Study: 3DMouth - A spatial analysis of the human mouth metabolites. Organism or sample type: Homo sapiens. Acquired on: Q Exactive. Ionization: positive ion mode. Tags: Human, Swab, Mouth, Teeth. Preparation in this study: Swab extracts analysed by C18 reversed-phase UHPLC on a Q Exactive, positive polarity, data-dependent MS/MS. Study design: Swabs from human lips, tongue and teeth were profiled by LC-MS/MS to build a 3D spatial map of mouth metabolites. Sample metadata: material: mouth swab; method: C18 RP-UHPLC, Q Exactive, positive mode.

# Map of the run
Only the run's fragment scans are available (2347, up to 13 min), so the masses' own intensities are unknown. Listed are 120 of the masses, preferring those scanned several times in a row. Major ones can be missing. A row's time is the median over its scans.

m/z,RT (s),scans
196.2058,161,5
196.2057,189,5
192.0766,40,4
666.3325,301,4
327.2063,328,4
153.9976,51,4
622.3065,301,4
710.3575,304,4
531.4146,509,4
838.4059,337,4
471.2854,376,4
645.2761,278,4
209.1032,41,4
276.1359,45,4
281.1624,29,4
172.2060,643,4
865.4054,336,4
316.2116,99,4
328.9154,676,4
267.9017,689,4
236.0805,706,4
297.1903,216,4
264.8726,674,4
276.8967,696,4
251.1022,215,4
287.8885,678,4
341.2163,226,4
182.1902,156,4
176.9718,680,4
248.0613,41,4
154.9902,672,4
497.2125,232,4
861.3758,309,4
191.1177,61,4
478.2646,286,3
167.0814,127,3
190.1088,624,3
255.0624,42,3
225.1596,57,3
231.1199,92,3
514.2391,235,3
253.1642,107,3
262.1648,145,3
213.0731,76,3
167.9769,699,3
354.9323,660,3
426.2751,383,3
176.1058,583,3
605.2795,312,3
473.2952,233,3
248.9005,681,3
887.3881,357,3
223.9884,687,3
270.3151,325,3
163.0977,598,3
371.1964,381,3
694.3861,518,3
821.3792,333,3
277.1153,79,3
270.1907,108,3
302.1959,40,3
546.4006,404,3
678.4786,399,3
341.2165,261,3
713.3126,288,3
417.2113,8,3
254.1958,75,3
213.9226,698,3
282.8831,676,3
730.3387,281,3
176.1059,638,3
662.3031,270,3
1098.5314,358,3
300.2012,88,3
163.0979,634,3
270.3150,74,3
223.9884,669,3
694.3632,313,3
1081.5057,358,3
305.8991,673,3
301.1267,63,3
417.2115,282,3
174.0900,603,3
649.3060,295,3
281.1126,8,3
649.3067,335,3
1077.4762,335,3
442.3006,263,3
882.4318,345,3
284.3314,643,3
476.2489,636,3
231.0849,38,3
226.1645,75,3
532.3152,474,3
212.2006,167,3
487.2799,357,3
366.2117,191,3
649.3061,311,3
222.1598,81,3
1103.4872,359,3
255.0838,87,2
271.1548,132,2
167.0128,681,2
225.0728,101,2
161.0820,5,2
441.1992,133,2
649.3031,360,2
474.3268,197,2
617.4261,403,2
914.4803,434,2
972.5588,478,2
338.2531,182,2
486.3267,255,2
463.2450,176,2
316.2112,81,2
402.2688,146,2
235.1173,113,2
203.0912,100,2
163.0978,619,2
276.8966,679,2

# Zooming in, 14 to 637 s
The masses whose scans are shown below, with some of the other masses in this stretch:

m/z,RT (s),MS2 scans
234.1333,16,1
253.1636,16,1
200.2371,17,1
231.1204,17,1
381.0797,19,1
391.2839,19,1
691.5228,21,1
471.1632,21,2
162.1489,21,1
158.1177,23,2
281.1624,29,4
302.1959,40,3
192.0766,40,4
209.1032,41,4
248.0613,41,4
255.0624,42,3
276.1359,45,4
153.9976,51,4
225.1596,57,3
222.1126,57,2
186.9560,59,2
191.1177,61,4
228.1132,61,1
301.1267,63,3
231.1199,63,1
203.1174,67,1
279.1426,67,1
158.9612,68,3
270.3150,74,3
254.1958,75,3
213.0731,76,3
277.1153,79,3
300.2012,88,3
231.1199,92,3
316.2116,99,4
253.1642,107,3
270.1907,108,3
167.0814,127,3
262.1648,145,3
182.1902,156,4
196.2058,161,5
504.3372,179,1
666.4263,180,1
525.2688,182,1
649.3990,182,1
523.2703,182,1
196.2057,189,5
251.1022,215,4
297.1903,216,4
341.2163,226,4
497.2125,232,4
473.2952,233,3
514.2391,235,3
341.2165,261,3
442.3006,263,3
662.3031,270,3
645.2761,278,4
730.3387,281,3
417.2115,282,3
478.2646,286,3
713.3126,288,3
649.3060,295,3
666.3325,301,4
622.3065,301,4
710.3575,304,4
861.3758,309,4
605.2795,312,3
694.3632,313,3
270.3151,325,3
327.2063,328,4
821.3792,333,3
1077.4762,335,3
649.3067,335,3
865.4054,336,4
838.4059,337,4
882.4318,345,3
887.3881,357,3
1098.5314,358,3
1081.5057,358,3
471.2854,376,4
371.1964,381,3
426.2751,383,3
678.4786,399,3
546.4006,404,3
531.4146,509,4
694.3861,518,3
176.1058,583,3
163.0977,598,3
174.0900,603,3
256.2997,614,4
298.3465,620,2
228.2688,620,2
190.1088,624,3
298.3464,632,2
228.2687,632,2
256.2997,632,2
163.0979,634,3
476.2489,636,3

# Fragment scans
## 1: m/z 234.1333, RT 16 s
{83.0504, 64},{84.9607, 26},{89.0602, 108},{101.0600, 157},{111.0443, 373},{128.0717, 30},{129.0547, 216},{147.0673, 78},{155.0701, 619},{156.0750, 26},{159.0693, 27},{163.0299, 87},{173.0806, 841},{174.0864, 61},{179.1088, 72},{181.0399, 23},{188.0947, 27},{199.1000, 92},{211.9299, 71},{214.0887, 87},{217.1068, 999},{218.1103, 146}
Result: Tentatively Lactone G (AA-DEG), O=C1CCCCC(=O)OCCOCCO1 (C10H16O5, [M+NH4]+).
Peak assignments: 83.0504 C5H7O+; 89.0602 C4H9O2+; 101.0600 C5H9O2+; 111.0443 C6H7O2+; 129.0547 C6H9O3+; 147.0673 C6H11O4+ (C4H9NO lost); 173.0806 C8H13O4+ (C2H7NO lost); 217.1068 C10H17O5+ (NH3 lost)
Ranked candidates for C10H16O5 [M+NH4]+: Lactone G (AA-DEG), O=C1CCCCC(=O)OCCOCCO1, p=0.59; not listed, p=0.41

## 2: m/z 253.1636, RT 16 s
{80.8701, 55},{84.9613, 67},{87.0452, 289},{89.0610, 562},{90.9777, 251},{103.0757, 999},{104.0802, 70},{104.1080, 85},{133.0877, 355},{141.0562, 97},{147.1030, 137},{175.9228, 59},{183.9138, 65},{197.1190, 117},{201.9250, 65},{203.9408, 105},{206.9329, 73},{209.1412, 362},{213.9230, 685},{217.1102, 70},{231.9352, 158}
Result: Tentatively 2,5,8,11,14-Pentaoxahexadecan-16-ol, COCCOCCOCCOCCOCCO or a related isomer (C11H24O6, [M+H]+).
Peak assignments: 87.0452 C4H7O2+; 89.0610 C4H9O2+; 103.0757 C5H11O2+; 147.1030 C7H15O3+; 209.1412 C9H21O5+ (C2H4O lost)
Ranked candidates for C11H24O6 [M+H]+: 2,5,8,11,14-Pentaoxahexadecan-16-ol, COCCOCCOCCOCCOCCO, p=0.38; not listed, p=0.62

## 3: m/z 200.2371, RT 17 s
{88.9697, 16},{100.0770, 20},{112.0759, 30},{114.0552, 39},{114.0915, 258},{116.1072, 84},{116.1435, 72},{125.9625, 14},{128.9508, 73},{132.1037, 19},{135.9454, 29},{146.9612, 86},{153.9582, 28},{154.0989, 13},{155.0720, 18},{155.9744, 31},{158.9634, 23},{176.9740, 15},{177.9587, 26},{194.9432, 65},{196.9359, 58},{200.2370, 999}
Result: Tentative composition C13H30N+.

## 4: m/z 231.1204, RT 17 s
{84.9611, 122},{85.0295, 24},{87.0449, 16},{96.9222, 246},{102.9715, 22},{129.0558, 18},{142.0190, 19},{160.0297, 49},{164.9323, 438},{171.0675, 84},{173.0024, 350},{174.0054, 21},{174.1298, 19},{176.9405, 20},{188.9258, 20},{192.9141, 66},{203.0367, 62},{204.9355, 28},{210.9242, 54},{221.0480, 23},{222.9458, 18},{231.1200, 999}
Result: Tentative composition C9H20NaO5+. A better scan would help confirm this. Much of the strong signal is not assigned to this ion.

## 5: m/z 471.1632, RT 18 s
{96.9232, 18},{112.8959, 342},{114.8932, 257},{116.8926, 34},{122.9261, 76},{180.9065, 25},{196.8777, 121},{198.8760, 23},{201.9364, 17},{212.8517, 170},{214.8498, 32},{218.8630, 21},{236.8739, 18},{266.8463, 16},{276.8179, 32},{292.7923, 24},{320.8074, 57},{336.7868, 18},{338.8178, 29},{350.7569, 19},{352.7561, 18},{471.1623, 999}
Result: Composition C20H32KO10+; not identified further. Another ion of the same compound would help confirm this.

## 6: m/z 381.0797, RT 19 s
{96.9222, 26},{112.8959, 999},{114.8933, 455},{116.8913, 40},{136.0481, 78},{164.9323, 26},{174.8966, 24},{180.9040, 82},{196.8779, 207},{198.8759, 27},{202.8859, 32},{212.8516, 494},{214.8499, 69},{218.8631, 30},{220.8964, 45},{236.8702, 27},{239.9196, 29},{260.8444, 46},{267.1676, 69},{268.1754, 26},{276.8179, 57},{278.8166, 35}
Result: Reads as inorganic or metal-containing ion.

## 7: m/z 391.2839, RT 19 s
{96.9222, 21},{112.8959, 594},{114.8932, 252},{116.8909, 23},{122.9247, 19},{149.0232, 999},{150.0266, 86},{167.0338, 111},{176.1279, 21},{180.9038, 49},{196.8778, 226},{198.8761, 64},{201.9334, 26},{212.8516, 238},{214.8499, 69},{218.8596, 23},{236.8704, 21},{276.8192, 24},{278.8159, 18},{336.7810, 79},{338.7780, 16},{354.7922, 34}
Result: Composition C24H39O4+; not identified further. Much of the strong signal is not assigned to this ion.

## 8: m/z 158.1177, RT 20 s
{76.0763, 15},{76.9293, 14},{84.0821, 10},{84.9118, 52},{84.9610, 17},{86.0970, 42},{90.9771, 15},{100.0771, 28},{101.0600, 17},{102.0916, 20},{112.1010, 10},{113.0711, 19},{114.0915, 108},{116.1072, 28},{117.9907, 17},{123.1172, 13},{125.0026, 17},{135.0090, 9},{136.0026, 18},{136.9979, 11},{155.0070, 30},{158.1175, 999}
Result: Tentative composition C8H16NO2+.
Peak assignments: 76.0763 C3H10NO+ (C5H6O lost); 84.0821 C5H10N+ (C3H6O2 lost); 86.0970 C5H12N+ (C3H4O2 lost); 100.0771 C5H10NO+ (C3H6O lost); 101.0600 C5H9O2+ (C3H7N lost); 102.0916 C5H12NO+ (C3H4O lost); 114.0915 C6H12NO+ (C2H4O lost); 116.1072 C6H14NO+ (C2H2O lost); 158.1175 C8H16NO2+ (precursor)

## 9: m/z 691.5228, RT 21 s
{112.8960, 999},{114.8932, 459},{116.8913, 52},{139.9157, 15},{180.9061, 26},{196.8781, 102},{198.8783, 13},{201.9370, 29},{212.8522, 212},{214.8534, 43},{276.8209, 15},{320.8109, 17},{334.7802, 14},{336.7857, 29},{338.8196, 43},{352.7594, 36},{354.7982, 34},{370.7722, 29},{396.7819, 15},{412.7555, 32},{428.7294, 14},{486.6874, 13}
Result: Reads as inorganic or metal-containing ion.

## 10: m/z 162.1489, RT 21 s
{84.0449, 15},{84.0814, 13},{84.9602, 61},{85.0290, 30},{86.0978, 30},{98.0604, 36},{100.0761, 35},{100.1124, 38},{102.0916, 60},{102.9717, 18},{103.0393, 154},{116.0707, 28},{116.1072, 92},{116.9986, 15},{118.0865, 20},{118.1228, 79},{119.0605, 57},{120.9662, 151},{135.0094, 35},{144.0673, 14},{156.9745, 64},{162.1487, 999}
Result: Composition C8H20NO2+; not identified further.

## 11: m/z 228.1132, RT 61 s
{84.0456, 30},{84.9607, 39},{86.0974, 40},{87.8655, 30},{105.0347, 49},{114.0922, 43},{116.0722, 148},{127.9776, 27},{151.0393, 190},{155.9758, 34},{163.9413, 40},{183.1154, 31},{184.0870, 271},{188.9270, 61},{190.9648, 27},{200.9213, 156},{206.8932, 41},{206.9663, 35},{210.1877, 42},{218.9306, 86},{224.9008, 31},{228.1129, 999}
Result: Tentative composition C11H15N3NaO+. Another ion of the same compound would help confirm this.

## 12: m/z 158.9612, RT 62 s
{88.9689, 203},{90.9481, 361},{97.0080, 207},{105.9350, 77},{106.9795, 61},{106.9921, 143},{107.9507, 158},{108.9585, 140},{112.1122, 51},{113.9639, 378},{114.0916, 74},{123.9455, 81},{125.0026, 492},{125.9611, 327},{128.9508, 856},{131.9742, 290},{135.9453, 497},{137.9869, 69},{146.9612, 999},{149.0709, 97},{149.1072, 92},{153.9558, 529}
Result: Reads as inorganic or metal-containing ion.

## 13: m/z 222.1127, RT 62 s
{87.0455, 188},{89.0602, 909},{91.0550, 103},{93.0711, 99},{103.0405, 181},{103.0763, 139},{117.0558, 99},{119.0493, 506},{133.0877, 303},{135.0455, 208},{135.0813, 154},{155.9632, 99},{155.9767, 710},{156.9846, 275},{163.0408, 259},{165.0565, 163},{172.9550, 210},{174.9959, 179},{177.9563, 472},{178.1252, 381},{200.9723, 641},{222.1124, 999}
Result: Tentative composition C12H16NO3+. A better scan would help confirm this.
Peak assignments: 87.0455 C4H7O2+; 91.0550 C7H7+; 93.0711 C7H9+; 103.0405 C4H7O3+; 103.0763 C5H11O2+; 117.0558 C5H9O3+; 119.0493 C8H7O+; 135.0455 C8H7O2+ (C4H9NO lost); 135.0813 C9H11O+ (C3H5NO2 lost); 163.0408 C9H7O3+ (C3H9N lost); 165.0565 C9H9O3+ (C3H7N lost); 178.1252 C11H16NO+ (CO2 lost); 222.1124 C12H16NO3+ (precursor)

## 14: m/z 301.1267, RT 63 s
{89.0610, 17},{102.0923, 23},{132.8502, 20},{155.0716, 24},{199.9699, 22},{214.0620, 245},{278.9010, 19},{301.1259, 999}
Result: C13H18N4NaO3+; most likely C13H18N4O3 as [M+Na]+. No structure assigned. Another ion of the same compound would help confirm this.
Peak assignments: 102.0923 C5H12NO+; 301.1259 C13H18N4NaO3+ (precursor)

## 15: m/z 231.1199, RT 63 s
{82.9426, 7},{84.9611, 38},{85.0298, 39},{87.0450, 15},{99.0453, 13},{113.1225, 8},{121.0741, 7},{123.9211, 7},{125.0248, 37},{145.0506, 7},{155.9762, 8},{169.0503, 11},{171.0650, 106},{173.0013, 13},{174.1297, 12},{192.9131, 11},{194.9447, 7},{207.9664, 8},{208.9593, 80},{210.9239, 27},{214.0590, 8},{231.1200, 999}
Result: Tentative composition C9H20NaO5+. A better scan would help confirm this.

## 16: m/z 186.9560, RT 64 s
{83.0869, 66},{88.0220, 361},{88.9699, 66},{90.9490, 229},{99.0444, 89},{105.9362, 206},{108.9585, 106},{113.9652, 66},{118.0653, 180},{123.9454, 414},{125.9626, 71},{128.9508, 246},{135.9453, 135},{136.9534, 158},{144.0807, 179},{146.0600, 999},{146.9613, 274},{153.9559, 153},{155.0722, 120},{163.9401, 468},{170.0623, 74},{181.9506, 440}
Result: Reads as inorganic or metal-containing ion.

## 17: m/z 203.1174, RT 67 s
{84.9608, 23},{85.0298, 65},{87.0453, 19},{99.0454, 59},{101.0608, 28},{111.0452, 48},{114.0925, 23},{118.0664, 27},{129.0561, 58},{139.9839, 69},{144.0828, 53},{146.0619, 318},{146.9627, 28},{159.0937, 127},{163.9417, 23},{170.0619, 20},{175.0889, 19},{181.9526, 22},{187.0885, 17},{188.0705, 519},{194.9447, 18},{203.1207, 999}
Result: Tentative composition C12H15N2O+. A better scan would help confirm this.

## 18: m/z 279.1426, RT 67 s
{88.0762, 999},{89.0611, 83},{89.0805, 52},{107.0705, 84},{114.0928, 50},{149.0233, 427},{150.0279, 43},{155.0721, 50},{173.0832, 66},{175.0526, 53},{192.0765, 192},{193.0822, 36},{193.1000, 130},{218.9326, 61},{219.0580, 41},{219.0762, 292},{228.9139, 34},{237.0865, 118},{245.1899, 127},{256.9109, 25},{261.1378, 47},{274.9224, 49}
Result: Appears at about the same time as scan 14, and the two masses fit one molecule, C13H18N4O3, as [M+Na]+ there and [M+H]+ here. So this ion is probably C13H19N4O3+.
Peak assignments: 88.0762 C4H10NO+; 107.0705 C4H11O3+; 114.0928 C6H12NO+; 149.0233 C8H5O3+; 173.0832 C9H9N4+; 175.0526 C9H7N2O2+; 192.0765 C9H10N3O2+ (C4H9NO lost); 193.1000 C10H13N2O2+ (C3H6N2O lost); 219.0762 C11H11N2O3+ (C2H8N2 lost); 261.1378 C13H17N4O2+ (H2O lost)

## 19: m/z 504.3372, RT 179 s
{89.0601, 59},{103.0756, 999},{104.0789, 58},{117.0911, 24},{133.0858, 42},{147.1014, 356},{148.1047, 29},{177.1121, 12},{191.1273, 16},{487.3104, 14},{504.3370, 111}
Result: Tentatively COCCOCCOCCOCCOCCOCCOCCOCCOCCOCCOC (C22H46O11, [M+NH4]+). Class: Organooxygen compounds.
Peak assignments: 89.0601 C4H9O2+; 103.0756 C5H11O2+; 147.1014 C7H15O3+; 504.3370 C22H50NO11+ (precursor)
Ranked candidates for C22H46O11 [M+NH4]+: COCCOCCOCCOCCOCCOCCOCCOCCOCCOCCOC, p=0.61; not listed, p=0.39

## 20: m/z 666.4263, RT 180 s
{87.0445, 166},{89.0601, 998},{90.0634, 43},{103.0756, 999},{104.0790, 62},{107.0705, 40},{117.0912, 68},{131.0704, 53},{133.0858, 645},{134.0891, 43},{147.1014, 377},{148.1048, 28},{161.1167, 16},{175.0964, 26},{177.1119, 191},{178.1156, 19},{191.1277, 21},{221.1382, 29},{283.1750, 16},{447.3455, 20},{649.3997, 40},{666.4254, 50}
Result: [M+NH4]+ of C29H60O15, probably COCCOCCOCCOCCOCCOCCOCCOCCOCCOCCOCCOCCOCCOCCO. Class: Organooxygen compounds.
Peak assignments: 87.0445 C4H7O2+; 89.0601 C4H9O2+; 103.0756 C5H11O2+ (piece *CCOCCOC); 107.0705 C4H11O3+ (piece *OCCOCCO); 117.0912 C6H13O2+; 131.0704 C6H11O3+; 147.1014 C7H15O3+ (piece *CCOCCOCCOC); 177.1119 C8H17O4+; 649.3997 C29H61O15+ (NH3 lost); 666.4254 C29H64NO15+ (precursor)
Ranked candidates for C29H60O15 [M+NH4]+: COCCOCCOCCOCCOCCOCCOCCOCCOCCOCCOCCOCCOCCOCCO, p=0.72; not listed, p=0.28

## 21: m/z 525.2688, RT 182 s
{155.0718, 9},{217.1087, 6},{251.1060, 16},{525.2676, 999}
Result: Comes out with scan 19, and the two masses fit one molecule, C22H46O11, as [M+NH4]+ there and [M+K]+ here. The ion is then C22H46KO11+.
Peak assignments: 217.1087 C10H17O5+; 525.2676 C22H46KO11+ (precursor)

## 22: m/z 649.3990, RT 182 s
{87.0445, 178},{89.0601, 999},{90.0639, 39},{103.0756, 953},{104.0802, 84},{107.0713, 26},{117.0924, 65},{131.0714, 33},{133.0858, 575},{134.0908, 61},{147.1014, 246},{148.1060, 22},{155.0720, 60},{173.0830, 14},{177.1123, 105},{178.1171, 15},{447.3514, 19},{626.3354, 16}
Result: Appears at about the same time as scan 20, and the two masses fit one molecule, C29H60O15, as [M+NH4]+ there and [M+H]+ here. Tentatively COCCOCCOCCOCCOCCOCCOCCOCCOCCOCCOCCOCCOCCOCCO or a related isomer (C29H60O15, [M+H]+).
Peak assignments: 87.0445 C4H7O2+; 89.0601 C4H9O2+; 103.0756 C5H11O2+; 117.0924 C6H13O2+; 147.1014 C7H15O3+; 177.1123 C8H17O4+
Ranked candidates for C29H60O15 [M+H]+: COCCOCCOCCOCCOCCOCCOCCOCCOCCOCCOCCOCCOCCOCCO, p=0.40; not listed, p=0.60

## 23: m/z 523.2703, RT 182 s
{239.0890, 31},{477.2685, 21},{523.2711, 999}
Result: C22H44NaO12+; most likely C22H44O12 as [M+Na]+. No structure assigned. Another ion of the same compound would help confirm this.
Peak assignments: 477.2685 C21H42NaO10+ (CH2O2 lost); 523.2711 C22H44NaO12+ (precursor)

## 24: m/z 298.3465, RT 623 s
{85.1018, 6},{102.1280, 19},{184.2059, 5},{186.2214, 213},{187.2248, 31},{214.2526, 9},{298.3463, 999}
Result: Composition C20H44N+; not identified further. Class: Organonitrogen compounds.
Peak assignments: 102.1280 C6H16N+; 186.2214 C12H28N+; 298.3463 C20H44N+ (precursor)

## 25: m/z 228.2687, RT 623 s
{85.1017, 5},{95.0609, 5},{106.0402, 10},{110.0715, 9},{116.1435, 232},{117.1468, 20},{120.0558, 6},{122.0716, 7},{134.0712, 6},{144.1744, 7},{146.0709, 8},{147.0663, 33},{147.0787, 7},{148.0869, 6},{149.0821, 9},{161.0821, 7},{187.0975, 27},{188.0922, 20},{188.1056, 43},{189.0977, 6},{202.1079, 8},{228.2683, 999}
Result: Composition C15H34N+; not identified further.
Peak assignments: 116.1435 C7H18N+; 228.2683 C15H34N+ (precursor)

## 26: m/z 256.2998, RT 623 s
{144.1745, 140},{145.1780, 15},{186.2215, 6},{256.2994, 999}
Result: Composition C17H38N+; not identified further.
Peak assignments: 144.1745 C9H22N+; 186.2215 C12H28N+ (C5H10 lost); 256.2994 C17H38N+ (precursor)

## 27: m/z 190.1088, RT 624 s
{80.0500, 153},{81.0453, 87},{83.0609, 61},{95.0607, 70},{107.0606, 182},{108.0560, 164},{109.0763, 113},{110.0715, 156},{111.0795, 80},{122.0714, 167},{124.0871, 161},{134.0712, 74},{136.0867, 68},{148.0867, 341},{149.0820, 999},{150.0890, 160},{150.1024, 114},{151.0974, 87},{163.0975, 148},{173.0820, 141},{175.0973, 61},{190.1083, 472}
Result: Composition C9H12N5+; not identified further.
Peak assignments: 80.0500 C5H6N+; 81.0453 C4H5N2+; 83.0609 C4H7N2+; 95.0607 C5H7N2+ (C4H5N3 lost); 107.0606 C6H7N2+ (C3H5N3 lost); 108.0560 C5H6N3+ (C4H6N2 lost); 109.0763 C6H9N2+ (C3H3N3 lost); 110.0715 C5H8N3+ (C4H4N2 lost); 122.0714 C6H8N3+ (C3H4N2 lost); 124.0871 C6H10N3+ (C3H2N2 lost); 134.0712 C7H8N3+ (C2H4N2 lost); 136.0867 C7H10N3+ (C2H2N2 lost); 148.0867 C8H10N3+ (CH2N2 lost); 149.0820 C7H9N4+ (C2H3N lost); 150.1024 C8H12N3+ (CN2 lost); 151.0974 C7H11N4+ (C2HN lost); 163.0975 C8H11N4+ (HCN lost); 173.0820 C9H9N4+ (NH3 lost); 190.1083 C9H12N5+ (precursor)

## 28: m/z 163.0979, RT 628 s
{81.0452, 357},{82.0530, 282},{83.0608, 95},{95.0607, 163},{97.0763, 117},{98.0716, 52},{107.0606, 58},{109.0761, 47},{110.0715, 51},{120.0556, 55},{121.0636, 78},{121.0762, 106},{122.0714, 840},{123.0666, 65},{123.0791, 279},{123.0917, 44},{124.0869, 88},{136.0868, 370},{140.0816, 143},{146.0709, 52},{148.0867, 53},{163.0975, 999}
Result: Composition C8H11N4+; not identified further.
Peak assignments: 81.0452 C4H5N2+ (C4H6N2 lost); 83.0608 C4H7N2+ (C4H4N2 lost); 95.0607 C5H7N2+ (C3H4N2 lost); 97.0763 C5H9N2+ (C3H2N2 lost); 98.0716 C4H8N3+ (C4H3N lost); 107.0606 C6H7N2+ (C2H4N2 lost); 109.0761 C6H9N2+ (C2H2N2 lost); 110.0715 C5H8N3+ (C3H3N lost); 120.0556 C6H6N3+ (C2H5N lost); 121.0762 C7H9N2+ (CH2N2 lost); 122.0714 C6H8N3+ (C2H3N lost); 123.0666 C5H7N4+ (C3H4 lost); 123.0917 C7H11N2+ (CN2 lost); 124.0869 C6H10N3+ (C2HN lost); 136.0868 C7H10N3+ (HCN lost); 146.0709 C8H8N3+ (NH3 lost); 163.0975 C8H11N4+ (precursor)

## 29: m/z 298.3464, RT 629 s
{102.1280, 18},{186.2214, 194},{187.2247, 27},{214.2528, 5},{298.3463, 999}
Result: Composition C20H44N+; not identified further.
Peak assignments: 102.1280 C6H16N+; 186.2214 C12H28N+; 298.3463 C20H44N+ (precursor)

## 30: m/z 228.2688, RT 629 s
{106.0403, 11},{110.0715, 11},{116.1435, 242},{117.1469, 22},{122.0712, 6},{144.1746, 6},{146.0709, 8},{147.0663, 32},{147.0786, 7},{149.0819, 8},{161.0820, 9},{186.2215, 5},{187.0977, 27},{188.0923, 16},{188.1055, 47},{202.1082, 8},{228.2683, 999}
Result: Composition C15H34N+; not identified further. Class: Organonitrogen compounds.
Peak assignments: 116.1435 C7H18N+; 228.2683 C15H34N+ (precursor)

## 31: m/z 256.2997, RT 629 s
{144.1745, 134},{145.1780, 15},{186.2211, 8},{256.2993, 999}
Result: Composition C17H38N+; not identified further. Class: Organonitrogen compounds.
Peak assignments: 144.1745 C9H22N+; 186.2211 C12H28N+ (C5H10 lost); 256.2993 C17H38N+ (precursor)

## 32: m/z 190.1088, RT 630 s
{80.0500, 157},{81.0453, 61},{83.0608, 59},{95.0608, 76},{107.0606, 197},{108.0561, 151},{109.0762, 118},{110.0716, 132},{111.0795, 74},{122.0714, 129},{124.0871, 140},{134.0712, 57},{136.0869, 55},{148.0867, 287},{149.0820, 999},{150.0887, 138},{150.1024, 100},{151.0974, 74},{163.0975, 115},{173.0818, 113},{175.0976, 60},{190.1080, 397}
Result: Composition C9H12N5+; not identified further.
Peak assignments: 80.0500 C5H6N+; 81.0453 C4H5N2+; 83.0608 C4H7N2+; 95.0608 C5H7N2+ (C4H5N3 lost); 107.0606 C6H7N2+ (C3H5N3 lost); 108.0561 C5H6N3+ (C4H6N2 lost); 109.0762 C6H9N2+ (C3H3N3 lost); 110.0716 C5H8N3+ (C4H4N2 lost); 122.0714 C6H8N3+ (C3H4N2 lost); 124.0871 C6H10N3+ (C3H2N2 lost); 134.0712 C7H8N3+ (C2H4N2 lost); 136.0869 C7H10N3+ (C2H2N2 lost); 148.0867 C8H10N3+ (CH2N2 lost); 149.0820 C7H9N4+ (C2H3N lost); 150.1024 C8H12N3+ (CN2 lost); 151.0974 C7H11N4+ (C2HN lost); 163.0975 C8H11N4+ (HCN lost); 173.0818 C9H9N4+ (NH3 lost); 190.1080 C9H12N5+ (precursor)

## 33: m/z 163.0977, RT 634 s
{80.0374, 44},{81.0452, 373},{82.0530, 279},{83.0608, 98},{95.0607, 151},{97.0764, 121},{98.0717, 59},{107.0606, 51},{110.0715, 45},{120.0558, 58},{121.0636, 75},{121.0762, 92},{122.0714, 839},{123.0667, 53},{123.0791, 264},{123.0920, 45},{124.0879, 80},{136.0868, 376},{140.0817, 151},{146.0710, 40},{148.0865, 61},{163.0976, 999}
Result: Composition C8H11N4+; not identified further.
Peak assignments: 81.0452 C4H5N2+ (C4H6N2 lost); 83.0608 C4H7N2+ (C4H4N2 lost); 95.0607 C5H7N2+ (C3H4N2 lost); 97.0764 C5H9N2+ (C3H2N2 lost); 98.0717 C4H8N3+ (C4H3N lost); 107.0606 C6H7N2+ (C2H4N2 lost); 110.0715 C5H8N3+ (C3H3N lost); 120.0558 C6H6N3+ (C2H5N lost); 121.0762 C7H9N2+ (CH2N2 lost); 122.0714 C6H8N3+ (C2H3N lost); 123.0667 C5H7N4+ (C3H4 lost); 123.0920 C7H11N2+ (CN2 lost); 124.0879 C6H10N3+ (C2HN lost); 136.0868 C7H10N3+ (HCN lost); 146.0710 C8H8N3+ (NH3 lost); 163.0976 C8H11N4+ (precursor)

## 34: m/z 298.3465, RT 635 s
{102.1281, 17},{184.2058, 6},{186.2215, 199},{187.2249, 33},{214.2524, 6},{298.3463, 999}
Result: Composition C20H44N+; not identified further.
Peak assignments: 102.1281 C6H16N+; 186.2215 C12H28N+; 298.3463 C20H44N+ (precursor)

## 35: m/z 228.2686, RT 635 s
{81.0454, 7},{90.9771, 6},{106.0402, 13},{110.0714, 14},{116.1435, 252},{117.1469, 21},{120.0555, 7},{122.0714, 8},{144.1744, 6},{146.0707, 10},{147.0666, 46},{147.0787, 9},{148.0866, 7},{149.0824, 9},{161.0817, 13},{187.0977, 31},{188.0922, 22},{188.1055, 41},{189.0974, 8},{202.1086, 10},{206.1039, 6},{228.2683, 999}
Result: Composition C15H34N+; not identified further.
Peak assignments: 116.1435 C7H18N+; 228.2683 C15H34N+ (precursor)

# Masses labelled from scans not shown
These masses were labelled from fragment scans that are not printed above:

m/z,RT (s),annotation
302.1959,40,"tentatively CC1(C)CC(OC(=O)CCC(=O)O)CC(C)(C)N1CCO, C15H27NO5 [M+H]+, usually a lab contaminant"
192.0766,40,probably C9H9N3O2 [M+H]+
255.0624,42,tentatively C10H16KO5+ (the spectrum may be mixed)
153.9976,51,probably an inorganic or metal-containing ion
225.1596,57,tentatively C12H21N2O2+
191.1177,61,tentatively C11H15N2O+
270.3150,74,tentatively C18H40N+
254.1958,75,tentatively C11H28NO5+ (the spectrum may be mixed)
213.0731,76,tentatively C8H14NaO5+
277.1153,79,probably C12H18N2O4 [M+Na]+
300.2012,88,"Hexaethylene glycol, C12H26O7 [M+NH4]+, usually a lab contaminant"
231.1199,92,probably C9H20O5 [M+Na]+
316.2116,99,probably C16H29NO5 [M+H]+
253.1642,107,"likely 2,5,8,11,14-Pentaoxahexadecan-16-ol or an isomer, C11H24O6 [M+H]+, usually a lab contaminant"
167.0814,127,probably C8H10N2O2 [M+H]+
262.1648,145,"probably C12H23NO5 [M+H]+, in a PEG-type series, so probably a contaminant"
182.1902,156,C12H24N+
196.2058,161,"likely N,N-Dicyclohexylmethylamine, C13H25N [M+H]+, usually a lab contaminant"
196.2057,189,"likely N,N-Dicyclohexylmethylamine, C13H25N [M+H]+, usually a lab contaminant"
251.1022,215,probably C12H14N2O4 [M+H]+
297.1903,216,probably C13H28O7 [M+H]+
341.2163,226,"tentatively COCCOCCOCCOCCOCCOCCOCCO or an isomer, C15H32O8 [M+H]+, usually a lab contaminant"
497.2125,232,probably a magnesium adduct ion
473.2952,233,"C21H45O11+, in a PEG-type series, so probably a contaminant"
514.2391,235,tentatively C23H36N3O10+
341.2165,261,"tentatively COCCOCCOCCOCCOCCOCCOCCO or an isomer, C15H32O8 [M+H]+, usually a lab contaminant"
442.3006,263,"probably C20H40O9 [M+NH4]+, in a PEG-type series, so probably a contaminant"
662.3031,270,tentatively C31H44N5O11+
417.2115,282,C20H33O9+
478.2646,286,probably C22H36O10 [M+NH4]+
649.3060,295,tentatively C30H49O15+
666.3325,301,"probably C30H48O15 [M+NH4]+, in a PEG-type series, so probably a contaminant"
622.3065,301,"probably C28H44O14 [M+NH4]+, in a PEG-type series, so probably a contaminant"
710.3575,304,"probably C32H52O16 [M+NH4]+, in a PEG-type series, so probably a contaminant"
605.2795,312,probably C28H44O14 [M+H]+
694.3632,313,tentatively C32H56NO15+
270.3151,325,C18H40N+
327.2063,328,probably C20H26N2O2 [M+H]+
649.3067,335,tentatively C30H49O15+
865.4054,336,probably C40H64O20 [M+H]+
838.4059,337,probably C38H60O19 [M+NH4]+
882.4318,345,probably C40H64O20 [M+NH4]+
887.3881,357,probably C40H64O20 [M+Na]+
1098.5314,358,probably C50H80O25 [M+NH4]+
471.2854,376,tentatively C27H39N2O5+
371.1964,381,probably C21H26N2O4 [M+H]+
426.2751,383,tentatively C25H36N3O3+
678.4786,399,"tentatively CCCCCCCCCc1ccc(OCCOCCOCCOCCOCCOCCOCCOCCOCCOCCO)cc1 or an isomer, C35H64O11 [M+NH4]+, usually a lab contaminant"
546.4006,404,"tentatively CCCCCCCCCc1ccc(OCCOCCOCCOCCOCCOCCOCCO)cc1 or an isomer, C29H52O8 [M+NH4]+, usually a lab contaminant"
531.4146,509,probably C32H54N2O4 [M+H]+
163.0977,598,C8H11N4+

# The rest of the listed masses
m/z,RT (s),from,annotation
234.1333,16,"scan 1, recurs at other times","tentatively Lactone G (AA-DEG), C10H16O5 [M+NH4]+, usually a lab contaminant (perhaps background, or a peak's tail)"
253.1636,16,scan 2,"tentatively 2,5,8,11,14-Pentaoxahexadecan-16-ol or an isomer, C11H24O6 [M+H]+, usually a lab contaminant"
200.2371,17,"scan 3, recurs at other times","tentatively C13H30N+ (perhaps background, or a peak's tail)"
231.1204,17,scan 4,tentatively C9H20NaO5+ (the spectrum may be mixed)
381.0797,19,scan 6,probably an inorganic or metal-containing ion
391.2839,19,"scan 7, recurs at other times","probably C24H39O4+ (the spectrum may be mixed) (perhaps background, or a peak's tail)"
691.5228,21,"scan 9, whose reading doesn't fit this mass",unlabelled
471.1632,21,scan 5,probably C20H32KO10+
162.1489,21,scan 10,probably C8H20NO2+
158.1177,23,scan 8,tentatively C8H16NO2+
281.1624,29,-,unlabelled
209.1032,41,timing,probably [M+NH4]+ of the molecule that gives 192.0766 (C9H9N3O2)
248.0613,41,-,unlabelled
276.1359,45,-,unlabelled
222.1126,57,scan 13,tentatively C12H16NO3+
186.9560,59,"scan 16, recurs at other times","probably an inorganic or metal-containing ion (perhaps background, or a peak's tail)"
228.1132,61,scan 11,tentatively C11H15N3NaO+
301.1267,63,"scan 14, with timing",probably [M+Na]+ of the molecule that gives 279.1426 (C13H18N4O3)
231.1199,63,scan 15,tentatively C9H20NaO5+
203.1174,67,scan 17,tentatively C12H15N2O+
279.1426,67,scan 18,probably C13H18N4O3 [M+H]+
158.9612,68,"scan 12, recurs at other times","probably an inorganic or metal-containing ion (perhaps background, or a peak's tail)"
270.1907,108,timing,"probably [M+NH4]+ of the molecule that gives 253.1642 (likely 2,5,8,11,14-Pentaoxahexadecan-16-ol or an isomer), usually a lab contaminant"
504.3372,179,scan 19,"tentatively COCCOCCOCCOCCOCCOCCOCCOCCOCCOCCOC, C22H46O11 [M+NH4]+, usually a lab contaminant"
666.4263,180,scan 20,"likely COCCOCCOCCOCCOCCOCCOCCOCCOCCOCCOCCOCCOCCOCCO, C29H60O15 [M+NH4]+, usually a lab contaminant"
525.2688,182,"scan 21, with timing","probably [M+K]+ of the molecule that gives 504.3372 (tentatively COCCOCCOCCOCCOCCOCCOCCOCCOCCOCCOC), usually a lab contaminant"
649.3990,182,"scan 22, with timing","probably [M+H]+ of the molecule that gives 666.4263 (likely COCCOCCOCCOCCOCCOCCOCCOCCOCCOCCOCCOCCOCCOCCO), usually a lab contaminant"
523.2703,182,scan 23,probably C22H44O12 [M+Na]+
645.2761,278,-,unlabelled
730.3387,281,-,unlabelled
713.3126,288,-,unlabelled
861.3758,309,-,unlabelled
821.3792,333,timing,probably [M+H]+ of the molecule that gives 838.4059 (C38H60O19)
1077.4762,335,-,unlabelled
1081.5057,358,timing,probably [M+H]+ of the molecule that gives 1098.5314 (C50H80O25)
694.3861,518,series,"probably an ethoxylated polymer, one of a series with steps of C2H4O"
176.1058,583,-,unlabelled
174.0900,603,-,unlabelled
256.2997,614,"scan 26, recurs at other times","C17H38N+ (perhaps background, or a peak's tail)"
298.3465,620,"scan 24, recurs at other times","C20H44N+ (perhaps background, or a peak's tail)"
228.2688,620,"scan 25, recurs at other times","C15H34N+ (perhaps background, or a peak's tail)"
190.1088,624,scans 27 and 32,C9H12N5+
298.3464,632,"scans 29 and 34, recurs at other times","C20H44N+ (perhaps background, or a peak's tail)"
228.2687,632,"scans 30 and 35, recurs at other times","C15H34N+ (perhaps background, or a peak's tail)"
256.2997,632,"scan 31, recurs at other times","C17H38N+ (perhaps background, or a peak's tail)"
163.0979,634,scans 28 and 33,C8H11N4+
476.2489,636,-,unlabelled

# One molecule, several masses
- At 40 s, 2 masses probably come from one molecule, C9H9N3O2: 192.0766 [M+H]+ and 209.1032 [M+NH4]+.
- At 67 s, 2 masses probably come from one molecule, C13H18N4O3: 279.1426 [M+H]+ and 301.1267 [M+Na]+.
- At 107 s, 2 masses probably come from one molecule, likely 2,5,8,11,14-Pentaoxahexadecan-16-ol or an isomer (C11H24O6), usually a lab contaminant: 253.1642 [M+H]+ and 270.1907 [M+NH4]+.
- At 179 s, 2 masses probably come from one molecule, tentatively COCCOCCOCCOCCOCCOCCOCCOCCOCCOCCOC (C22H46O11), usually a lab contaminant: 504.3372 [M+NH4]+ and 525.2688 [M+K]+.
- At 180 s, 2 masses probably come from one molecule, likely COCCOCCOCCOCCOCCOCCOCCOCCOCCOCCOCCOCCOCCOCCO (C29H60O15), usually a lab contaminant: 666.4263 [M+NH4]+ and 649.3990 [M+H]+.
- At 337 s, 2 masses probably come from one molecule, C38H60O19: 838.4059 [M+NH4]+ and 821.3792 [M+H]+.
- At 358 s, 2 masses probably come from one molecule, C50H80O25: 1098.5314 [M+NH4]+ and 1081.5057 [M+H]+.